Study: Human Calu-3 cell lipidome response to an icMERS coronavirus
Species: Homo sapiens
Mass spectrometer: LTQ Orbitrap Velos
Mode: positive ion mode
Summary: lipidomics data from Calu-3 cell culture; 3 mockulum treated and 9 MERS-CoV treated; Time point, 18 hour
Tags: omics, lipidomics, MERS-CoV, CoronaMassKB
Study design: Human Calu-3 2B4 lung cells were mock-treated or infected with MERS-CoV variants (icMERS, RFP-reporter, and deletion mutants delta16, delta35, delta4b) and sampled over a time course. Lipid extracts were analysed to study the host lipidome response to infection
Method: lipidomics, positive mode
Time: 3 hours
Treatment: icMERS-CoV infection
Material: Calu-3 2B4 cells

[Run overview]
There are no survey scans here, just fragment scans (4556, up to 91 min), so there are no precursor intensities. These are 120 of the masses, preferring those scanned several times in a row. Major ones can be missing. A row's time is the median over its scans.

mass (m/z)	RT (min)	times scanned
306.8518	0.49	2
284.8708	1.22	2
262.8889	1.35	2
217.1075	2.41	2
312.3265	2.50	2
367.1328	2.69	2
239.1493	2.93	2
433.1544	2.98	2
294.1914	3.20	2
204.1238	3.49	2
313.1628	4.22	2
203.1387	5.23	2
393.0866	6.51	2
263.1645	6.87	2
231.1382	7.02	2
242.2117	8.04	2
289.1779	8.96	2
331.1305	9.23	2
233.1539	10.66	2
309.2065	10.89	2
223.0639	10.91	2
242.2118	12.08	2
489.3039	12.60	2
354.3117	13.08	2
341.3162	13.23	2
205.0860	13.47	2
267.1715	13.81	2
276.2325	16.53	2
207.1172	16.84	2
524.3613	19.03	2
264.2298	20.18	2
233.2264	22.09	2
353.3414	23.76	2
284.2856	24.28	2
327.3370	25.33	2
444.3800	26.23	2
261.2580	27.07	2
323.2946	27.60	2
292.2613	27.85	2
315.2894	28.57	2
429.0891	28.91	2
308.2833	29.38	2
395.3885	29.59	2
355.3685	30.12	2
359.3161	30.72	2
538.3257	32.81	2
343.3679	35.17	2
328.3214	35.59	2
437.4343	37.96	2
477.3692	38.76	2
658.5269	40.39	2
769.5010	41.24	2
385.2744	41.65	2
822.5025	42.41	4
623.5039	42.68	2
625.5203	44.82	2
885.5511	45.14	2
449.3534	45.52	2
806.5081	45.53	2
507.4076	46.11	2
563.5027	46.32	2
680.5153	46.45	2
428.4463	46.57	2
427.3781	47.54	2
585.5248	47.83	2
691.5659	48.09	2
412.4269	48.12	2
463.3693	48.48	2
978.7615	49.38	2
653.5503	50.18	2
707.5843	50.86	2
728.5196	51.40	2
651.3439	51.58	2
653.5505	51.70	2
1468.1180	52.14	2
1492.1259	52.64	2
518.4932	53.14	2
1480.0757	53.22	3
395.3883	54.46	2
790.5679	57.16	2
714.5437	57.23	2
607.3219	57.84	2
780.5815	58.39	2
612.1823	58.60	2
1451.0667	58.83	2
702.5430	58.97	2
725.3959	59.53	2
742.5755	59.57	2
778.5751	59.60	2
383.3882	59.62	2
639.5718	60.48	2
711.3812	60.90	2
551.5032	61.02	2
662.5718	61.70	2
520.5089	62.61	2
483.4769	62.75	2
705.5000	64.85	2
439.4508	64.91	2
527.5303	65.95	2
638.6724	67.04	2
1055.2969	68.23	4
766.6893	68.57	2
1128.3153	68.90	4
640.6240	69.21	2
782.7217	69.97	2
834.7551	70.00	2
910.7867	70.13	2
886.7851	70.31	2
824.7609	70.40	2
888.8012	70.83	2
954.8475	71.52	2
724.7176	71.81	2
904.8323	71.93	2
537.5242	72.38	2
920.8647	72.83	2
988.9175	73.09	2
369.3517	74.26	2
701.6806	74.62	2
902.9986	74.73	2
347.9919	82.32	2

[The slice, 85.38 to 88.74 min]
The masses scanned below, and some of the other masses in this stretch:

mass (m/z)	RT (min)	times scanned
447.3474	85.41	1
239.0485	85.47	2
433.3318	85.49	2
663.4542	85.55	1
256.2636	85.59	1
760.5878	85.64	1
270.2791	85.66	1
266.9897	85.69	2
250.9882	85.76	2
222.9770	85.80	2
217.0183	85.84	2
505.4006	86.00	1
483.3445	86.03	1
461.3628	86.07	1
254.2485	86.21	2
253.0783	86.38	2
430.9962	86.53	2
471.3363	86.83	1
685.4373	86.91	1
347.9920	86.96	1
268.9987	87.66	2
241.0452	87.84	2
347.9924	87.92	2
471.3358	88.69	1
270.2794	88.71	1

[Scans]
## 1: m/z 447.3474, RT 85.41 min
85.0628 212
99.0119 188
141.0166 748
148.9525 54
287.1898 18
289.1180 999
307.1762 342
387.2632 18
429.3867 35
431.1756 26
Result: Tentative composition C28H47O4+. A better scan would help confirm this. Some main peaks are unassigned, so the spectrum may be mixed.

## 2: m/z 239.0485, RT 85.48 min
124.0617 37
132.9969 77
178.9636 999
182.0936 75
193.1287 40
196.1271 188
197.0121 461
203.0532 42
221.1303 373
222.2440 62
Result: Reads as inorganic or metal-containing ion. A better scan would help confirm this. Confidence 0.78.

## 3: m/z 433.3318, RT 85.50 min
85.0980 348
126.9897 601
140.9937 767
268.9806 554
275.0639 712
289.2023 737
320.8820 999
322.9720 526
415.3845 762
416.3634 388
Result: Tentative composition C27H45O4+. A better scan would help confirm this. Some main peaks are unassigned, so the spectrum may be mixed.

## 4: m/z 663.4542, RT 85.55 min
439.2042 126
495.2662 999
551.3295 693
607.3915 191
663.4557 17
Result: [M+H]+ of C42H63O4P; best candidate, uncertain: Tris(2,4-di-tert-butylphenyl)phosphate, CC(C)(C)c1ccc(OP(=O)(Oc2ccc(C(C)(C)C)cc2C(C)(C)C)Oc2ccc(C(C)(C)C)cc2C(C)(C)C)c(C(C)(C)C)c1. Confidence 0.54.
Possible structures for C42H63O4P [M+H]+ (probability): 0.54 Tris(2,4-di-tert-butylphenyl)phosphate, CC(C)(C)c1ccc(OP(=O)(Oc2ccc(C(C)(C)C)cc2C(C)(C)C)Oc2ccc(C(C)(C)C)cc2C(C)(C)C)c(C(C)(C)C)c1; 0.04 tris(3,5-ditert-butylphenyl) phosphate, CC(C)(C)c1cc(OP(=O)(Oc2cc(C(C)(C)C)cc(C(C)(C)C)c2)Oc2cc(C(C)(C)C)cc(C(C)(C)C)c2)cc(C(C)(C)C)c1; 0.42 none of these
Peaks: 439.2042 = C26H32O4P+; 495.2662 = C30H40O4P+ (loss of C12H24); 551.3295 = C34H48O4P+ (loss of C8H16); 607.3915 = C38H56O4P+ (loss of C4H8); 663.4557 = C42H64O4P+ (precursor)

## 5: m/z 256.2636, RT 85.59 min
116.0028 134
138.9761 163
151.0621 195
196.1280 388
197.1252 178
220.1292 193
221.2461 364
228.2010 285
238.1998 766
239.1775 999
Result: Tentative composition C16H34NO+.

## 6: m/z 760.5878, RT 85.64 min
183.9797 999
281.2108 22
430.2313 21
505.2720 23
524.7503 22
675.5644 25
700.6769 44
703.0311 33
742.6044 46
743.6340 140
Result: Tentatively the lipid PC 34:1 (C42H82NO8P, [M+H]+). A better scan would help confirm this. Confidence 0.64.

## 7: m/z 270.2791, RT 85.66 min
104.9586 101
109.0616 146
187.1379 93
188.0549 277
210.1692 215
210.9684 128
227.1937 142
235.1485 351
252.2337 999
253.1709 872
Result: Tentative composition C17H36NO+. Some main peaks are unassigned, so the spectrum may be mixed.

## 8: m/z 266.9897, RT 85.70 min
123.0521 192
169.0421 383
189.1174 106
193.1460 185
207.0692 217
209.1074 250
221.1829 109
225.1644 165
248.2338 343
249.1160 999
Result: Reads as inorganic or metal-containing ion. A better scan would help confirm this. Confidence 0.78.

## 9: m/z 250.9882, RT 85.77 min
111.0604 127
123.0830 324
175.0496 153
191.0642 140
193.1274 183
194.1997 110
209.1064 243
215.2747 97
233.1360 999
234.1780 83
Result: Reads as inorganic or metal-containing ion. A better scan would help confirm this. Confidence 0.78.

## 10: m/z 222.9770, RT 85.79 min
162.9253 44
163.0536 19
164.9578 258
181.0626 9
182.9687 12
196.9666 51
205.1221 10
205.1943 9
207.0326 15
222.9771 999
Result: Reads as inorganic or metal-containing ion. Confidence 0.80.

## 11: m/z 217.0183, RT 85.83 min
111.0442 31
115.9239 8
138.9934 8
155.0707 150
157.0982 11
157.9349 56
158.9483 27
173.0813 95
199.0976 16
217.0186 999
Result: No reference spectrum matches. No confident formula. Fragments with one fitting formula: 111.0442 C6H7O2+.

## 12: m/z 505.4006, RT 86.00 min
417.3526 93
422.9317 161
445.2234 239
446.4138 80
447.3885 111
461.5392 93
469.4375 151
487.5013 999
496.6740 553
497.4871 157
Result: Tentative composition C30H53N2O4+. A better scan would help confirm this. Some main peaks are unassigned, so the spectrum may be mixed.

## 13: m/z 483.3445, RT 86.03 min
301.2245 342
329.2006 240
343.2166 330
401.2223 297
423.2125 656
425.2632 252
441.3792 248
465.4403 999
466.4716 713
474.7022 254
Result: Tentative composition C29H48NaO4+. This ion alone may not settle the call.

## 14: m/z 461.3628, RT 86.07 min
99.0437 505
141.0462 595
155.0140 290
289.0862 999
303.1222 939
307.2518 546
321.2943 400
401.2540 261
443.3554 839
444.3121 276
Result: Tentative composition C29H49O4+. Some main peaks are unassigned, so the spectrum may be mixed.

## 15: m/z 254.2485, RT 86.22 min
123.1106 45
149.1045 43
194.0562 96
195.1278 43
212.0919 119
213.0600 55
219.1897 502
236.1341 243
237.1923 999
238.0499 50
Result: The ion is C16H32NO+. A better scan would help confirm this. Some main peaks are unassigned, so the spectrum may be mixed.

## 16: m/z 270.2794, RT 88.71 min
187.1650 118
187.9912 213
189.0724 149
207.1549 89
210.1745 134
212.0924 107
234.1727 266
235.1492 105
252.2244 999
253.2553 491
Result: Tentative composition C17H36NO+. Some main peaks are unassigned, so the spectrum may be mixed.

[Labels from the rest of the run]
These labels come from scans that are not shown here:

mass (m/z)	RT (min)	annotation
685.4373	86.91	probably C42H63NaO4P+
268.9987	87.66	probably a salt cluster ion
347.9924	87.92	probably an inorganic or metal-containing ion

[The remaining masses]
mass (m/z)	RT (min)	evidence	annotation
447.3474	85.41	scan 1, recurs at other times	tentatively C28H47O4+ (the spectrum may be mixed) (perhaps background, or a peak's tail)
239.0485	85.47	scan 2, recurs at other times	probably an inorganic or metal-containing ion (perhaps background, or a peak's tail)
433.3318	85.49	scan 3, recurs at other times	tentatively C27H45O4+ (the spectrum may be mixed) (perhaps background, or a peak's tail)
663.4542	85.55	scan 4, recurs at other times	tentatively Tris(2,4-di-tert-butylphenyl)phosphate, C42H63O4P [M+H]+, usually a lab contaminant (perhaps background, or a peak's tail)
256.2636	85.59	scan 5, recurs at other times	tentatively C16H34NO+ (perhaps background, or a peak's tail)
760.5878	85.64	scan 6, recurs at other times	tentatively PC 34:1, C42H82NO8P [M+H]+ (perhaps background, or a peak's tail)
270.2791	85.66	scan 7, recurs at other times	tentatively C17H36NO+ (the spectrum may be mixed) (perhaps background, or a peak's tail)
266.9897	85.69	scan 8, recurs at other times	probably an inorganic or metal-containing ion (perhaps background, or a peak's tail)
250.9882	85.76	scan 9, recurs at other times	probably an inorganic or metal-containing ion (perhaps background, or a peak's tail)
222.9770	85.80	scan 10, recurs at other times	probably an inorganic or metal-containing ion (perhaps background, or a peak's tail)
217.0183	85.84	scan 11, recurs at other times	not assigned (perhaps background, or a peak's tail)
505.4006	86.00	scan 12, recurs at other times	tentatively C30H53N2O4+ (the spectrum may be mixed) (perhaps background, or a peak's tail)
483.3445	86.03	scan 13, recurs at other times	tentatively C29H48NaO4+ (perhaps background, or a peak's tail)
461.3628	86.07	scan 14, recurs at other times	tentatively C29H49O4+ (the spectrum may be mixed) (perhaps background, or a peak's tail)
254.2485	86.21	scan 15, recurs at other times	probably C16H32NO+ (the spectrum may be mixed) (perhaps background, or a peak's tail)
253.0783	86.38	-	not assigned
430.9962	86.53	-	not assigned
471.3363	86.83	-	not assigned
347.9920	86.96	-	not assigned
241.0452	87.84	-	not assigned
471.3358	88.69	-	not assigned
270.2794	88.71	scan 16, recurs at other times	tentatively C17H36NO+ (the spectrum may be mixed) (perhaps background, or a peak's tail)